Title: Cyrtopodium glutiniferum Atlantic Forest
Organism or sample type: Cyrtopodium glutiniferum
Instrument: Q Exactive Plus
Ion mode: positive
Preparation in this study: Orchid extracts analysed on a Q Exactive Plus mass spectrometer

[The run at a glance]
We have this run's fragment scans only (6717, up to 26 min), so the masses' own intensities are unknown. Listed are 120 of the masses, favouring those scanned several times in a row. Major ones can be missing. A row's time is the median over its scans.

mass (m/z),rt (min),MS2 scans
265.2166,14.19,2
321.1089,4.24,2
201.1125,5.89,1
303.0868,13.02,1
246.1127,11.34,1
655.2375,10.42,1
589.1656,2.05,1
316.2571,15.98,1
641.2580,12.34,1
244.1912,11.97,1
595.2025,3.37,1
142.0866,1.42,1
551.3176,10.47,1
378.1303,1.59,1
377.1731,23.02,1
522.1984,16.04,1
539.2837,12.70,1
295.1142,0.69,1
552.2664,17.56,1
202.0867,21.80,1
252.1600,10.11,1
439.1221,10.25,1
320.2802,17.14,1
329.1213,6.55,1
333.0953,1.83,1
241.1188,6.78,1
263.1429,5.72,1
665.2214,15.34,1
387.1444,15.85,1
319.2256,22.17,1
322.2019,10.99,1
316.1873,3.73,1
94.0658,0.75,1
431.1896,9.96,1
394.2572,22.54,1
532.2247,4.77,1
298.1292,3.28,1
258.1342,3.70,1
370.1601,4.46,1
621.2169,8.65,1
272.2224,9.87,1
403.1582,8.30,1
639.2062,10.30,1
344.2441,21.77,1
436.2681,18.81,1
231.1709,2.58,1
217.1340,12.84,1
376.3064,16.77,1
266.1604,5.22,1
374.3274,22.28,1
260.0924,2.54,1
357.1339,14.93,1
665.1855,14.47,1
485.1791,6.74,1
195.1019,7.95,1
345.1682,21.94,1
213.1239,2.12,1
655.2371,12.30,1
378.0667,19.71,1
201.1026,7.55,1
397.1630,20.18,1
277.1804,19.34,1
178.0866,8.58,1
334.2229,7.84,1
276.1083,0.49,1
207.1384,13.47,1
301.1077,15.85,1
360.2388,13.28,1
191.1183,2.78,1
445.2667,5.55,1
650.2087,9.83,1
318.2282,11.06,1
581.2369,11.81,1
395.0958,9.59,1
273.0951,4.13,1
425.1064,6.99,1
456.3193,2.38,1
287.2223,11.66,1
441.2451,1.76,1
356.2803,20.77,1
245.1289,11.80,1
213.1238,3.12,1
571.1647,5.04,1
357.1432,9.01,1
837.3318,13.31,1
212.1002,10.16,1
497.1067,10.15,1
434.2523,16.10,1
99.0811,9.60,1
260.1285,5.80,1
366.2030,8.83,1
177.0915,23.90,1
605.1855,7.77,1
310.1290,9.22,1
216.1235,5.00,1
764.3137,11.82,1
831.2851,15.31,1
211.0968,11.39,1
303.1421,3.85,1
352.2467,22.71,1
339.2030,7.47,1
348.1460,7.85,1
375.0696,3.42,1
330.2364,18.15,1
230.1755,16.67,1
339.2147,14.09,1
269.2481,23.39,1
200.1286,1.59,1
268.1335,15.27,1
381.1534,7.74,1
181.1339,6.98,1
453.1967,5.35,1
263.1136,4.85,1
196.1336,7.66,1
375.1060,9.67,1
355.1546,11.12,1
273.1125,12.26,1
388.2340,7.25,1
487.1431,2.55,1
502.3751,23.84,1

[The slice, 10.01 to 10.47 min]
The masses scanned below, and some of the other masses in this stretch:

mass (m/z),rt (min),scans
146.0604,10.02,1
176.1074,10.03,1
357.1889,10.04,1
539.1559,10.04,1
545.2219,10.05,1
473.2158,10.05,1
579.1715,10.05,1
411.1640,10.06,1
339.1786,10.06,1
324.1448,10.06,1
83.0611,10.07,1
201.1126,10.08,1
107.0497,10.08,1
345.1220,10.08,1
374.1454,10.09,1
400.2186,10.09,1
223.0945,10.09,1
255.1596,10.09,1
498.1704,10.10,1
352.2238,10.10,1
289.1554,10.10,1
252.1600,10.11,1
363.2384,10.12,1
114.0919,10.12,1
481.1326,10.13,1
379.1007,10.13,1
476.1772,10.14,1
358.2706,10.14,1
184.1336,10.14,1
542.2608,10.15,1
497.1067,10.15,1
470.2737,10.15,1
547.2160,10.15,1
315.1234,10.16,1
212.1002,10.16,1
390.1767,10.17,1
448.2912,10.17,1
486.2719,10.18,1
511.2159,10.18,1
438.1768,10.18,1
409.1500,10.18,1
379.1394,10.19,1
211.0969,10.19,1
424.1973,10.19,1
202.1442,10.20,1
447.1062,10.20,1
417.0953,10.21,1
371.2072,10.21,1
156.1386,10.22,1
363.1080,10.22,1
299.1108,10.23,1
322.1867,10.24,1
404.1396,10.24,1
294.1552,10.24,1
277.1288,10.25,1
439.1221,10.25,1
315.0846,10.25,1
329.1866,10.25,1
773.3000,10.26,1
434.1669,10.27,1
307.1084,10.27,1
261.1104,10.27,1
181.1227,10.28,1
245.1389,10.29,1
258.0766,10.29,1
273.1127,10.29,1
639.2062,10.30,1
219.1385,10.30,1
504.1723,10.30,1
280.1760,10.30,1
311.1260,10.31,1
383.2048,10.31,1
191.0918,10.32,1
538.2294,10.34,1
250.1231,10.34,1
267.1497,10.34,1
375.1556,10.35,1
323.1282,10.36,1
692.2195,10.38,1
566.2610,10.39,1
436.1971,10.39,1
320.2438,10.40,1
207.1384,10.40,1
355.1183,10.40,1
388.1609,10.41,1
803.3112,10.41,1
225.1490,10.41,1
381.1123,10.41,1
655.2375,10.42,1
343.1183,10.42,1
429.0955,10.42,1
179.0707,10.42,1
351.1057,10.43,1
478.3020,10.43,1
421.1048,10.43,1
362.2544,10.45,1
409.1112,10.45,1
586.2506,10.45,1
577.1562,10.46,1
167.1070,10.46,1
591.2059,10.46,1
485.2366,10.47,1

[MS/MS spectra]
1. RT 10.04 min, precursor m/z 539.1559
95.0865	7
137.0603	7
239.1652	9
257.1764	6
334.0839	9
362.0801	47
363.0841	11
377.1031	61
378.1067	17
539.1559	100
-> Tentative composition C28H27O11+. Estimated probability 0.59.
Annotated peaks: 95.0865 = C7H11+ | 137.0603 = C8H9O2+ | 362.0801 = C21H14O6+• | 377.1031 = C22H17O6+ | 539.1559 = C28H27O11+ (precursor)

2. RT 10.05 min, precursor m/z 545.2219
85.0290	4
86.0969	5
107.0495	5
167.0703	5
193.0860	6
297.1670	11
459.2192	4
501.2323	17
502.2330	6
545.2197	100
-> Low-mass fragments fit 107.0495 C7H7O+, 86.0969 C5H12N+, 85.0290 C4H5O2+. Commonly read as 86.0969 (leucine or isoleucine immonium), though other structures fit.

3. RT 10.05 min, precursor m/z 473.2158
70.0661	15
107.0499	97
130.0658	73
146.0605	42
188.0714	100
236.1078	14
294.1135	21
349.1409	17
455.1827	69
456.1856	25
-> Low-mass fragments fit 146.0605 C9H8NO+, 130.0658 C9H8N+, 107.0499 C7H7O+. Commonly read as 130.0658 (indole methylene), though other structures fit.

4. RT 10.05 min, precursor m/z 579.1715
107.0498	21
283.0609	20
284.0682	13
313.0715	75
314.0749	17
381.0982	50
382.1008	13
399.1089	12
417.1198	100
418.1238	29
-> Likely CC1OC(Oc2cc(O)c3c(=O)cc(-c4ccc(O)cc4)oc3c2C2OC(CO)C(O)C(O)C2O)C(O)C(O)C1O or a close isomer (C27H30O14, [M+H]+). Estimated probability 0.89. Class: Flavonoids.
Annotated peaks: 107.0498 = C7H7O+ | 283.0609 = C16H11O5+ | 313.0715 = C17H13O6+ | 381.0982 = C21H17O7+ | 399.1089 = C21H19O8+ | 417.1198 = C21H21O9+

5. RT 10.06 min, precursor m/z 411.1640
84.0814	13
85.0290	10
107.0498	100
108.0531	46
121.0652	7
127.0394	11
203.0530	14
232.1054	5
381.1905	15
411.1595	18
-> Low-mass fragments fit 127.0394 C6H7O3+, 121.0652 C8H9O+, 107.0498 C7H7O+, 85.0290 C4H5O2+, 84.0814 C5H10N+.

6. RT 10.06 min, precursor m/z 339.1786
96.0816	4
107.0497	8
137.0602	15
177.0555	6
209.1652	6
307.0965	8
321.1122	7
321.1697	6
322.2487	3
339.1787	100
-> Losses from the precursor: H2O to 321.1697. Low-mass fragments fit 107.0497 C7H7O+, 96.0816 C6H10N+.

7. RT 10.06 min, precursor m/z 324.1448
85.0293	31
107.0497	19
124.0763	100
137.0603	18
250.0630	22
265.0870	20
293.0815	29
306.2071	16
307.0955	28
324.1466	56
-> Ion C16H22NO6+, likely [M+H]+ of C16H21NO6; structure open. Estimated probability 0.81.
Annotated peaks: 85.0293 = C4H5O2+ | 107.0497 = C7H7O+ | 124.0763 = C7H10NO+ | 137.0603 = C8H9O2+ | 324.1466 = C16H22NO6+ (precursor)

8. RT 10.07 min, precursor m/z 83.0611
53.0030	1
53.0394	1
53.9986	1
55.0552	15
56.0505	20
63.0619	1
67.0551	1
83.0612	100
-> Losses from the precursor: HCN to 56.0505.

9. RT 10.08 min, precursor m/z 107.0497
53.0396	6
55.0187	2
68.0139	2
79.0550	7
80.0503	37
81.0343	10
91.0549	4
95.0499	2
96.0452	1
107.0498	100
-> Ion formula C7H7O+; adduct and structure open.

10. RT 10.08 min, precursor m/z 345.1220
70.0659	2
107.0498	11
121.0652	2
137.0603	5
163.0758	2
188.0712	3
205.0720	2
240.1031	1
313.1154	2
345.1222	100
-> Low-mass fragments fit 121.0652 C8H9O+, 107.0498 C7H7O+, 70.0659 C4H8N+. Ranked ion formulas (unconfirmed): C14H22N2O6P+ 0.17.

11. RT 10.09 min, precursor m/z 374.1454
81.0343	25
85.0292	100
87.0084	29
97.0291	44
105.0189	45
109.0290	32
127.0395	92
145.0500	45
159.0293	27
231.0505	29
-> Tentatively O=C(O)CC(=O)OCC1OC(OCc2ccccc2)C(O)C(O)C1O or a related isomer (C16H20O9, [M+NH4]+). Estimated probability 0.52.
Candidates for C16H20O9 [M+NH4]+, with the chance of each: O=C(O)CC(=O)OCC1OC(OCc2ccccc2)C(O)C(O)C1O, p=0.32 | something else, p=0.68
Annotated peaks: 81.0343 = C5H5O+ | 85.0292 = C4H5O2+ | 87.0084 = C3H3O3+ | 97.0291 = C5H5O2+ | 105.0189 = C3H5O4+ | 109.0290 = C6H5O2+ | 127.0395 = C6H7O3+ | 145.0500 = C6H9O4+ | 159.0293 = C6H7O5+ | 231.0505 = C9H11O7+

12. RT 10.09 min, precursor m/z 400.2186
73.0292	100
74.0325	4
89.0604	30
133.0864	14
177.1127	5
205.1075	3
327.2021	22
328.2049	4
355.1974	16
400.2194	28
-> Tentative composition C16H34NO10+. Estimated probability 0.65.
Candidates for C16H30O10 [M+NH4]+, with the chance of each: O=C(O)CCOCCOCCOCCOCCOCCOCCC(=O)O, p=0.38 | O=COCCOCCOCCOCCOCCOCCOCCOC=O (in silico), p=0.03 | something else, p=0.59
Annotated peaks: 73.0292 = C3H5O2+ | 89.0604 = C4H9O2+ | 133.0864 = C6H13O3+ | 177.1127 = C8H17O4+ | 355.1974 = C15H31O9+ loss of CH3NO | 400.2194 = C16H34NO10+ (precursor)

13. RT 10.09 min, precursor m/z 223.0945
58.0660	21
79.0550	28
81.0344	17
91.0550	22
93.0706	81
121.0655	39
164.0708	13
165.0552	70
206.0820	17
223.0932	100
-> Low-mass fragments fit 93.0706 C7H9+, 81.0344 C5H5O+, 79.0550 C6H7+.

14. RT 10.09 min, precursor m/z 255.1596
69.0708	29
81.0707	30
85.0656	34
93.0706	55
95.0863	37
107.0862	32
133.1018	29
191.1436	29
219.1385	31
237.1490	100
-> Ion C14H23O4+, likely [M+H]+ of C14H22O4; structure open. Estimated probability 0.81.
Annotated peaks: 69.0708 = C5H9+ | 81.0707 = C6H9+ | 85.0656 = C5H9O+ | 93.0706 = C7H9+ | 95.0863 = C7H11+ | 107.0862 = C8H11+ | 133.1018 = C10H13+ | 191.1436 = C13H19O+ loss of CH2O2 + H2O | 219.1385 = C14H19O2+ loss of 2 H2O | 237.1490 = C14H21O3+ loss of H2O

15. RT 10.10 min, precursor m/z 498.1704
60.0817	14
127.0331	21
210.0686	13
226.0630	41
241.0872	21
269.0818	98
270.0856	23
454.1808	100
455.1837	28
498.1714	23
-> Ranked ion formulas (unconfirmed): C25H28N3O6S+ 0.44.

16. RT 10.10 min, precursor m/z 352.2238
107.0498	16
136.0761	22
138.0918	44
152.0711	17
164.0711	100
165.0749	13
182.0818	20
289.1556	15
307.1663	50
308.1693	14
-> Tentative composition C18H30N3O4+. Estimated probability 0.53.
Annotated peaks: 107.0498 = C7H7O+ | 136.0761 = C8H10NO+ | 138.0918 = C8H12NO+ | 152.0711 = C8H10NO2+ | 164.0711 = C9H10NO2+ | 182.0818 = C9H12NO3+ | 289.1556 = C16H21N2O3+ | 307.1663 = C16H23N2O4+ loss of C2H7N

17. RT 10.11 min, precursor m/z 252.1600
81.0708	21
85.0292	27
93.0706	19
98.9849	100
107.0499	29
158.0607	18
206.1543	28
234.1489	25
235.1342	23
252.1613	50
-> Ion formula C14H22NO3+; adduct and structure open. Estimated probability 0.99.
Annotated peaks: 81.0708 = C6H9+ | 85.0292 = C4H5O2+ | 93.0706 = C7H9+ | 107.0499 = C7H7O+ | 206.1543 = C13H20NO+ loss of CH2O2 | 235.1342 = C14H19O3+ loss of NH3 | 252.1613 = C14H22NO3+ (precursor)

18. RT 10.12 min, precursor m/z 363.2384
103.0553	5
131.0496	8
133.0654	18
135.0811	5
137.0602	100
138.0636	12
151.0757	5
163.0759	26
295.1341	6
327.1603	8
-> Ion C18H35O7+, likely [M+H]+ of C18H34O7; structure open. This scan alone may not settle the call. Estimated probability 0.85.
Annotated peaks: 103.0553 = C8H7+ | 131.0496 = C9H7O+ | 133.0654 = C9H9O+ | 135.0811 = C9H11O+ | 137.0602 = C8H9O2+ | 151.0757 = C9H11O2+ | 163.0759 = C10H11O2+

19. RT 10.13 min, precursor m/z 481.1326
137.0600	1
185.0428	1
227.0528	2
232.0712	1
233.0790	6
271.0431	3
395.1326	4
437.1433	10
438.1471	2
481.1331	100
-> Ion C20H26NaO12+, likely [M+Na]+ of C20H26O12; structure open. Estimated probability 0.98.
Annotated peaks: 137.0600 = C8H9O2+ | 185.0428 = C6H10NaO5+ | 232.0712 = C11H13NaO4+• | 233.0790 = C11H14NaO4+ | 271.0431 = C9H12NaO8+ | 395.1326 = C17H24NaO9+ loss of C3H2O3 | 437.1433 = C19H26NaO10+ loss of CO2 | 481.1331 = C20H26NaO12+ (precursor)

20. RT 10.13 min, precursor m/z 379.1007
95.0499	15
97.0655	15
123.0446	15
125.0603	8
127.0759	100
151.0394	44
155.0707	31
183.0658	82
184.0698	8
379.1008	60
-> Comes out with scan 11, and the two masses fit one molecule, C16H20O9, as [M+NH4]+ there and [M+Na]+ here. That would make the ion C16H20NaO9+.
Annotated peaks: 95.0499 = C6H7O+ | 97.0655 = C6H9O+ | 123.0446 = C7H7O2+ | 125.0603 = C7H9O2+ | 127.0759 = C7H11O2+ | 151.0394 = C8H7O3+ | 155.0707 = C8H11O3+ | 183.0658 = C9H11O4+ | 379.1008 = C16H20NaO9+ (precursor)

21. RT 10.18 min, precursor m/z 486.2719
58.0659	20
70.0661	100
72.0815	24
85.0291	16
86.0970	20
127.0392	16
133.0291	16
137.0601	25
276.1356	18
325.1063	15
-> Low-mass fragments fit 127.0392 C6H7O3+, 86.0970 C5H12N+, 85.0291 C4H5O2+, 72.0815 C4H10N+. Commonly read as 86.0970 (leucine or isoleucine immonium), though other structures fit.

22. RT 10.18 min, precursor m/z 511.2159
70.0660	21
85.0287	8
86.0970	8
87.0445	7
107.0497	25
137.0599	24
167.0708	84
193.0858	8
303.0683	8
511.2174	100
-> Low-mass fragments fit 107.0497 C7H7O+, 87.0445 C4H7O2+, 86.0970 C5H12N+, 85.0287 C4H5O2+.

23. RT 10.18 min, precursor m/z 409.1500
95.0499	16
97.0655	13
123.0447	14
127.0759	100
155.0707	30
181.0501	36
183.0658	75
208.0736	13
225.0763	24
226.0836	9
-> Ion C20H25O9+, likely [M+H]+ of C20H24O9; structure open. Estimated probability 0.98.
Candidates for C20H24O9 [M+H]+, with the chance of each: COc1cc(C(=O)C(CO)Oc2c(OC)cc(CO)cc2OC)cc(OC)c1O (in silico), p=0.11 | something else, p=0.89
Annotated peaks: 95.0499 = C6H7O+ | 97.0655 = C6H9O+ | 123.0447 = C7H7O2+ | 127.0759 = C7H11O2+ | 155.0707 = C8H11O3+ | 181.0501 = C9H9O4+ | 183.0658 = C9H11O4+ | 208.0736 = C11H12O4+• | 225.0763 = C11H13O5+

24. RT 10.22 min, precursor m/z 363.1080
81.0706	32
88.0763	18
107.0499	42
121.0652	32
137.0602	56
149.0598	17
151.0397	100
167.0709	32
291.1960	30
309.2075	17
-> Ion C18H19O8+, likely [M+H]+ of C18H18O8; structure open. Estimated probability 0.82.
Annotated peaks: 81.0706 = C6H9+ | 107.0499 = C7H7O+ | 121.0652 = C8H9O+ | 137.0602 = C8H9O2+ | 149.0598 = C9H9O2+ | 151.0397 = C8H7O3+ | 167.0709 = C9H11O3+

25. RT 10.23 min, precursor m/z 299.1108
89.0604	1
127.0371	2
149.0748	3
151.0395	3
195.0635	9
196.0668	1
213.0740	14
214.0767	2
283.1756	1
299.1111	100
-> Ion C12H20NaO7+, likely [M+Na]+ of C12H20O7; structure open. Estimated probability 0.99.
Candidates for C12H20O7 [M+Na]+, with the chance of each: 3R-[3R-(3R-Hydroxybutyryloxy)-butyryloxy)buteric acid, CC(O)CC(=O)OC(C)CC(=O)OC(C)CC(=O)O, p=0.37 | something else, p=0.63
Annotated peaks: 89.0604 = C4H9O2+ | 127.0371 = C4H8NaO3+ | 151.0395 = C8H7O3+ | 195.0635 = C8H12NaO4+ | 213.0740 = C8H14NaO5+ loss of C4H6O2 | 299.1111 = C12H20NaO7+ (precursor)

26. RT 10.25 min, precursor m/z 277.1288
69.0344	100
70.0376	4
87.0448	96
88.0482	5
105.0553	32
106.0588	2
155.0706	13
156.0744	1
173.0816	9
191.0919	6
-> Elutes with scan 25, and together they fit one molecule, C12H20O7, as [M+Na]+ there and [M+H]+ here. [M+H]+ of C12H20O7, probably 3R-[3R-(3R-Hydroxybutyryloxy)-butyryloxy)buteric acid, CC(O)CC(=O)OC(C)CC(=O)OC(C)CC(=O)O. Estimated probability 0.76.
Candidates for C12H20O7 [M+H]+, with the chance of each: 3R-[3R-(3R-Hydroxybutyryloxy)-butyryloxy)buteric acid, CC(O)CC(=O)OC(C)CC(=O)OC(C)CC(=O)O, p=0.76 | something else, p=0.24
Annotated peaks: 69.0344 = C4H5O+ | 87.0448 = C4H7O2+ | 105.0553 = C4H9O3+ | 155.0706 = C8H11O3+ | 173.0816 = C8H13O4+ | 191.0919 = C8H15O5+ loss of C4H6O2

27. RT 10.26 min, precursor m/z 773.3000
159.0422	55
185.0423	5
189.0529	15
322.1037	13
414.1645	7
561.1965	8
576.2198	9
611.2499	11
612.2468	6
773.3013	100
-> Ion C37H50NaO16+, likely [M+Na]+ of C37H50O16; structure open. Estimated probability 0.98. Class: Lignan glycosides.
Annotated peaks: 159.0422 = C8H8NaO2+ | 185.0423 = C6H10NaO5+ | 189.0529 = C9H10NaO3+ | 322.1037 = C14H19NaO7+• | 414.1645 = C30H22O2+• | 561.1965 = C26H34NaO12+ | 576.2198 = C27H37NaO12+• | 611.2499 = C31H40NaO11+ | 773.3013 = C37H50NaO16+ (precursor)

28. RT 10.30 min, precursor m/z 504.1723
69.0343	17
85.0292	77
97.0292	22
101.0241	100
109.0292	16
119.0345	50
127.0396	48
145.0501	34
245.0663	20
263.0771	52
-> Ion C21H30NO13+, likely [M+NH4]+ of C21H26O13; structure open. Estimated probability 0.96.
Annotated peaks: 69.0343 = C4H5O+ | 85.0292 = C4H5O2+ | 97.0292 = C5H5O2+ | 101.0241 = C4H5O3+ | 109.0292 = C6H5O2+ | 119.0345 = C4H7O4+ | 127.0396 = C6H7O3+ | 145.0501 = C6H9O4+ | 245.0663 = C10H13O7+ | 263.0771 = C10H15O8+

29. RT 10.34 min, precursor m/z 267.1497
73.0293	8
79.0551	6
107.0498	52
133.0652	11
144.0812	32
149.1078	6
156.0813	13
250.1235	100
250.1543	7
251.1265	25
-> Ion formula C17H19N2O+; adduct and structure open. Estimated probability 1.00. Class: Indoles and derivatives.
Annotated peaks: 79.0551 = C6H7+ | 107.0498 = C7H7O+ | 133.0652 = C9H9O+ | 144.0812 = C10H10N+ | 149.1078 = C9H13N2+ | 156.0813 = C11H10N+ | 250.1235 = C17H16NO+ loss of NH3

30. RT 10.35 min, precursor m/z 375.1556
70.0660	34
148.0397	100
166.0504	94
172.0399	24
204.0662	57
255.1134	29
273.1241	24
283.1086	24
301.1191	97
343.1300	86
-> Ion C19H23N2O6+, likely [M+H]+ of C19H22N2O6; structure open. Estimated probability 0.83.
Annotated peaks: 70.0660 = C4H8N+ | 148.0397 = C8H6NO2+ | 166.0504 = C8H8NO3+ | 172.0399 = C10H6NO2+ | 204.0662 = C11H10NO3+ | 255.1134 = C15H15N2O2+ | 273.1241 = C15H17N2O3+ | 283.1086 = C16H15N2O3+ loss of C3H8O3 | 301.1191 = C16H17N2O4+ loss of C3H6O2 | 343.1300 = C18H19N2O5+ loss of CH4O

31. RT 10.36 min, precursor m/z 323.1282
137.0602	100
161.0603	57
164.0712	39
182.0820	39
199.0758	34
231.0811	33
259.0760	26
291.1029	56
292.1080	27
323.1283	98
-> Ion formula C20H19O4+; adduct and structure open. Estimated probability 1.00.
Annotated peaks: 137.0602 = C8H9O2+ | 161.0603 = C10H9O2+ | 199.0758 = C13H11O2+ | 231.0811 = C17H11O+ loss of C3H8O3 | 259.0760 = C18H11O2+ | 291.1029 = C19H15O3+ loss of CH4O | 323.1283 = C20H19O4+ (precursor)

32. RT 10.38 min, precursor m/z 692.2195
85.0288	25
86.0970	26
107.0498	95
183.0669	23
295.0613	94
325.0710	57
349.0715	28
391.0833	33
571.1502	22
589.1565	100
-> Low-mass fragments fit 107.0498 C7H7O+, 86.0970 C5H12N+, 85.0288 C4H5O2+. Commonly read as 86.0970 (leucine or isoleucine immonium), though other structures fit.

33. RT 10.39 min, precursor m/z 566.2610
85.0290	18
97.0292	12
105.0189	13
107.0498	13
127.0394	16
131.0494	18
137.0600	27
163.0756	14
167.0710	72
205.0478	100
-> Low-mass fragments fit 127.0394 C6H7O3+, 107.0498 C7H7O+, 105.0189 C3H5O4+, 97.0292 C5H5O2+, 85.0290 C4H5O2+.

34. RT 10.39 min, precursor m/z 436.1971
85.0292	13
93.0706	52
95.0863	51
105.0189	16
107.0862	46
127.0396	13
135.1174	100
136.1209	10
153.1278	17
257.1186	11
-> Ion C22H30NO8+, likely [M+NH4]+ of C22H26O8; structure open. This scan alone may not settle the call. Estimated probability 0.87.
Annotated peaks: 85.0292 = C4H5O2+ | 93.0706 = C7H9+ | 95.0863 = C7H11+ | 105.0189 = C3H5O4+ | 107.0862 = C8H11+ | 127.0396 = C6H7O3+ | 135.1174 = C10H15+ | 153.1278 = C10H17O+ | 257.1186 = C16H17O3+

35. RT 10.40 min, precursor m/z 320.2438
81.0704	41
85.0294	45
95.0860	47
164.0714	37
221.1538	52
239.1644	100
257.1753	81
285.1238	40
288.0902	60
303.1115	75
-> Tentative composition C16H34NO5+.

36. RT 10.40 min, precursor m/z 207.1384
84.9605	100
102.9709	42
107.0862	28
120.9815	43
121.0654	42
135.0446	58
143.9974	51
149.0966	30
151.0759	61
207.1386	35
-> Ion formula C13H19O2+; adduct and structure open. Estimated probability 0.99.
Candidates for C13H18O2 [M+H]+, with the chance of each: CC1=CCC2(O1)C(C)=CC(=O)CC2(C)C, p=0.07 | Benzyl hexanoate, CCCCCC(=O)OCc1ccccc1, p=0.04 | 3,5,5-trimethyl-4-[(E)-3-oxobut-1-enyl]cyclohex-2-en-1-one, CC(=O)C=CC1C(C)=CC(=O)CC1(C)C, p=0.03 | something else, p=0.86
Annotated peaks: 107.0862 = C8H11+ | 121.0654 = C8H9O+ loss of C5H10O | 135.0446 = C8H7O2+ loss of C5H12 | 149.0966 = C10H13O+ loss of C3H6O | 151.0759 = C9H11O2+ loss of C4H8 | 207.1386 = C13H19O2+ (precursor)

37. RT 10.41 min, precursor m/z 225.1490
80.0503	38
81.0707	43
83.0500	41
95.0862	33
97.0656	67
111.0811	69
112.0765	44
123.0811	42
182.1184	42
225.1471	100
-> Low-mass fragments fit 123.0811 C8H11O+, 111.0811 C7H11O+, 97.0656 C6H9O+, 95.0862 C7H11+, 83.0500 C5H7O+, 81.0707 C6H9+.

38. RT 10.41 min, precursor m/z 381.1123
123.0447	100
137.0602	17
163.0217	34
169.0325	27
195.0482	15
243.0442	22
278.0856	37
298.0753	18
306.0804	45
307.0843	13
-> Tentative composition C17H21N2O6S+. Estimated probability 0.79.
Annotated peaks: 123.0447 = C7H7O2+ | 137.0602 = C8H9O2+ | 163.0217 = C9H7OS+ | 169.0325 = C8H9O2S+ | 195.0482 = C10H11O2S+ | 243.0442 = C9H11N2O4S+ | 278.0856 = C14H16NO3S+ | 298.0753 = C13H16NO5S+ loss of C4H5NO | 306.0804 = C15H16NO4S+ loss of C2H5NO2

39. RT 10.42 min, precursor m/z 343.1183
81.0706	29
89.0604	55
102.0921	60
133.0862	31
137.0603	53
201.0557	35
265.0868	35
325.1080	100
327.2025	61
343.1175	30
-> Ion C19H19O6+, likely [M+H]+ of C19H18O6; structure open. Estimated probability 0.95.
Annotated peaks: 81.0706 = C6H9+ | 89.0604 = C4H9O2+ | 137.0603 = C8H9O2+ | 201.0557 = C12H9O3+ | 265.0868 = C17H13O3+ loss of C2H6O3 | 325.1080 = C19H17O5+ loss of H2O | 343.1175 = C19H19O6+ (precursor)

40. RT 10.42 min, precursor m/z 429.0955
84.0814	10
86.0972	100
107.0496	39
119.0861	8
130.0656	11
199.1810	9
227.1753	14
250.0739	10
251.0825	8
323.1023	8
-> Low-mass fragments fit 130.0656 C9H8N+, 119.0861 C9H11+, 107.0496 C7H7O+, 86.0972 C5H12N+, 84.0814 C5H10N+. Commonly read as 86.0972 (leucine or isoleucine immonium), though other structures fit.

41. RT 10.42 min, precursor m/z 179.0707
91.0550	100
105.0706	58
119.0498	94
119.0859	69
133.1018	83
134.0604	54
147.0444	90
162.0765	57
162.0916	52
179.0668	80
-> Losses from the precursor: CH4O to 147.0444, C2H4O2 to 119.0498, C2H2O3 to 105.0706. Low-mass fragments fit 134.0604 C8H8NO+, 119.0859 C9H11+, 105.0706 C8H9+, 91.0550 C7H7+. Commonly read as 91.0550 (benzyl or tropylium), though other structures fit.

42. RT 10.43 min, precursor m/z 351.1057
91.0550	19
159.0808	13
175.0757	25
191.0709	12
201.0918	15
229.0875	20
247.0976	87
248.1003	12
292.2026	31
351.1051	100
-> Ion C15H20NaO8+, likely [M+Na]+ of C15H20O8; structure open. Estimated probability 0.74.
Annotated peaks: 91.0550 = C7H7+ | 159.0808 = C11H11O+ | 175.0757 = C11H11O2+ | 191.0709 = C11H11O3+ | 201.0918 = C13H13O2+ | 229.0875 = C14H13O3+ | 247.0976 = C14H15O4+ | 351.1051 = C15H20NaO8+ (precursor)

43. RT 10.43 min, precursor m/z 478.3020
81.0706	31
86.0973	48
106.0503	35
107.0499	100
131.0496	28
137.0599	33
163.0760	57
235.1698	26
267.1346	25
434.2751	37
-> Low-mass fragments fit 131.0496 C9H7O+, 107.0499 C7H7O+, 106.0503 C3H8NO3+, 86.0973 C5H12N+, 81.0706 C6H9+. Commonly read as 86.0973 (leucine or isoleucine immonium), though other structures fit.

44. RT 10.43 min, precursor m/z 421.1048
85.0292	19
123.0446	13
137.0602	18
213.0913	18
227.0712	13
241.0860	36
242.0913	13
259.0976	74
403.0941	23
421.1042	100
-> Low-mass fragments fit 123.0446 C7H7O2+, 85.0292 C4H5O2+.

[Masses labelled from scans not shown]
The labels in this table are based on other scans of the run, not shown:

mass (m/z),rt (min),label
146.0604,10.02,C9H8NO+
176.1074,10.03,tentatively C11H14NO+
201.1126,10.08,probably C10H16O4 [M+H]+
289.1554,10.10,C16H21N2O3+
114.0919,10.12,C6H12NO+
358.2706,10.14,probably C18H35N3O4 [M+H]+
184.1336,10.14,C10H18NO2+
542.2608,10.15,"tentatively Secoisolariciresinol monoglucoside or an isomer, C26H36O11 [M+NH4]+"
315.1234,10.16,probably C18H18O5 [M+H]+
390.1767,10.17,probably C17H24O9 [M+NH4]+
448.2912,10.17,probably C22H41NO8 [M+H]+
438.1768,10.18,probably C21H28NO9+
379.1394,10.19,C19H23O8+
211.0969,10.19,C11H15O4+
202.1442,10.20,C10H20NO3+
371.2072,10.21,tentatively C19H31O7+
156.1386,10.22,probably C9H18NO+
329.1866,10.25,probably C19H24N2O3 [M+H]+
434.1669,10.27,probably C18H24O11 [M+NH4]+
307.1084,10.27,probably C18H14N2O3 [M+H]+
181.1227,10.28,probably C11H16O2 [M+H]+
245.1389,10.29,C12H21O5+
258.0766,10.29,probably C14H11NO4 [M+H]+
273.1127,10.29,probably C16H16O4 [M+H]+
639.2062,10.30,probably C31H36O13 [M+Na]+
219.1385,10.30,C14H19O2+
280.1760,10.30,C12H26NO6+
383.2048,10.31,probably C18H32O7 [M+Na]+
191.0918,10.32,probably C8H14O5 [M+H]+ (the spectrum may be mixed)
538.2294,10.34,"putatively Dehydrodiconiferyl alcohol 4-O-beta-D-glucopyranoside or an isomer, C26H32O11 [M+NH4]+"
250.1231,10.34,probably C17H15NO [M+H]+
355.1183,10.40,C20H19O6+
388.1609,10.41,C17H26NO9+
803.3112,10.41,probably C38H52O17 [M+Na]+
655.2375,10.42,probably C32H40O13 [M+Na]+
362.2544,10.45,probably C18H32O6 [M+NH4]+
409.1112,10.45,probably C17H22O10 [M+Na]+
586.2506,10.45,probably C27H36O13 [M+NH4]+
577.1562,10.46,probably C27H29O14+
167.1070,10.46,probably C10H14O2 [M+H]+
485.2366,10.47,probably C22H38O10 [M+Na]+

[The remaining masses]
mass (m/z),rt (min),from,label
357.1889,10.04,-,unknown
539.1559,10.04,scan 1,tentatively C28H27O11+
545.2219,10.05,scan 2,unknown
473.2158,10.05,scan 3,unknown
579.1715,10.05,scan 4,"likely CC1OC(Oc2cc(O)c3c(=O)cc(-c4ccc(O)cc4)oc3c2C2OC(CO)C(O)C(O)C2O)C(O)C(O)C1O or an isomer, C27H30O14 [M+H]+"
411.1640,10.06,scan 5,unknown
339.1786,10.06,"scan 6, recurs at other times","unknown (perhaps background, or a peak's tail)"
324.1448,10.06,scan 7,probably C16H21NO6 [M+H]+
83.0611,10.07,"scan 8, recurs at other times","unknown (perhaps background, or a peak's tail)"
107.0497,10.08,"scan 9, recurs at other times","probably C7H7O+ (perhaps background, or a peak's tail)"
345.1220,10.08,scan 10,unknown
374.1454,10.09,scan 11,"tentatively O=C(O)CC(=O)OCC1OC(OCc2ccccc2)C(O)C(O)C1O or an isomer, C16H20O9 [M+NH4]+"
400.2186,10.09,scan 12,tentatively C16H34NO10+
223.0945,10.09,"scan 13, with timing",probably [M+Na]+ of the molecule that gives 201.1126 (C10H16O4)
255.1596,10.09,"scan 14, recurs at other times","probably C14H22O4 [M+H]+ (perhaps background, or a peak's tail)"
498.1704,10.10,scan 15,unknown
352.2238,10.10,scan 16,tentatively C18H30N3O4+
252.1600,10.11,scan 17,C14H22NO3+
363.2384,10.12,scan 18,probably C18H34O7 [M+H]+
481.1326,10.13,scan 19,probably C20H26O12 [M+Na]+
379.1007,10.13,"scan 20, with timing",probably [M+Na]+ of the molecule that gives 374.1454 (tentatively O=C(O)CC(=O)OCC1OC(OCc2ccccc2)C(O)C(O)C1O or an isomer)
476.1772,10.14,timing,probably [M+NH4]+ of the molecule that gives 481.1326 (C20H26O12)
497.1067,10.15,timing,probably [M+K]+ of the molecule that gives 481.1326 (C20H26O12)
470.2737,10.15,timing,probably [M+Na]+ of the molecule that gives 448.2912 (C22H41NO8)
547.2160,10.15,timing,probably [M+Na]+ of the molecule that gives 542.2608 (tentatively Secoisolariciresinol monoglucoside or an isomer)
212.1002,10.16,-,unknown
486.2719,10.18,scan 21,unknown
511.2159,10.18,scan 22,unknown
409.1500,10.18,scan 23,probably C20H24O9 [M+H]+
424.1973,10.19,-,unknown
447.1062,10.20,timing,probably [M+K]+ of the molecule that gives 409.1500 (C20H24O9)
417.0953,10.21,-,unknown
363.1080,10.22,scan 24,probably C18H18O8 [M+H]+
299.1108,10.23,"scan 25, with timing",probably [M+Na]+ of the molecule that gives 277.1288 (C12H20O7)
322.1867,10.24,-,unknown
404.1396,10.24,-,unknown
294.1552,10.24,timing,probably [M+NH4]+ of the molecule that gives 277.1288 (C12H20O7)
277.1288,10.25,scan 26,"likely 3R-[3R-(3R-Hydroxybutyryloxy)-butyryloxy)buteric acid, C12H20O7 [M+H]+"
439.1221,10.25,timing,probably [M+Na]+ of the molecule that gives 434.1669 (C18H24O11)
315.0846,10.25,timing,probably [M+K]+ of the molecule that gives 277.1288 (C12H20O7)
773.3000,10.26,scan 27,probably C37H50O16 [M+Na]+
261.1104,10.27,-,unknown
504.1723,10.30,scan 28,probably C21H26O13 [M+NH4]+
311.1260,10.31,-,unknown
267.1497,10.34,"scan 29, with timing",probably [M+NH4]+ of the molecule that gives 250.1231 (C17H15NO)
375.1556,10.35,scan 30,probably C19H22N2O6 [M+H]+
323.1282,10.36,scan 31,C20H19O4+
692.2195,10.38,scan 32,unknown
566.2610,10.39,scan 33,unknown
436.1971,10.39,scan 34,probably C22H26O8 [M+NH4]+
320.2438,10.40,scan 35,tentatively C16H34NO5+
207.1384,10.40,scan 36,C13H19O2+
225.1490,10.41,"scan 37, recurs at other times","unknown (perhaps background, or a peak's tail)"
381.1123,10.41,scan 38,tentatively C17H21N2O6S+
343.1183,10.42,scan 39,probably C19H18O6 [M+H]+
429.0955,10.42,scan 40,unknown
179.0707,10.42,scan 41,unknown
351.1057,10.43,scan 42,probably C15H20O8 [M+Na]+
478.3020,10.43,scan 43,unknown
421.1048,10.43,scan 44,unknown
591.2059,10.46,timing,probably [M+Na]+ of the molecule that gives 586.2506 (C27H36O13)

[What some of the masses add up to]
- At 10.08 min, 2 masses probably come from one molecule, C10H16O4: 201.1126 [M+H]+ and 223.0945 [M+Na]+.
- At 10.09 min, 2 masses probably come from one molecule, tentatively O=C(O)CC(=O)OCC1OC(OCc2ccccc2)C(O)C(O)C1O or an isomer (C16H20O9): 374.1454 [M+NH4]+ and 379.1007 [M+Na]+.
- At 10.13 min, 3 masses probably come from one molecule, C20H26O12: 481.1326 [M+Na]+, 476.1772 [M+NH4]+ and 497.1067 [M+K]+.
- At 10.15 min, 2 masses probably come from one molecule, tentatively Secoisolariciresinol monoglucoside or an isomer (C26H36O11): 542.2608 [M+NH4]+ and 547.2160 [M+Na]+.
- At 10.17 min, 2 masses probably come from one molecule, C22H41NO8: 448.2912 [M+H]+ and 470.2737 [M+Na]+.
- At 10.18 min, 2 masses probably come from one molecule, C20H24O9: 409.1500 [M+H]+ and 447.1062 [M+K]+.
- At 10.25 min, 4 masses probably come from one molecule, likely 3R-[3R-(3R-Hydroxybutyryloxy)-butyryloxy)buteric acid (C12H20O7): 277.1288 [M+H]+, 299.1108 [M+Na]+, 294.1552 [M+NH4]+ and 315.0846 [M+K]+.
- At 10.27 min, 2 masses probably come from one molecule, C18H24O11: 434.1669 [M+NH4]+ and 439.1221 [M+Na]+.
- At 10.34 min, 2 masses probably come from one molecule, C17H15NO: 250.1231 [M+H]+ and 267.1497 [M+NH4]+.
- At 10.45 min, 2 masses probably come from one molecule, C27H36O13: 586.2506 [M+NH4]+ and 591.2059 [M+Na]+.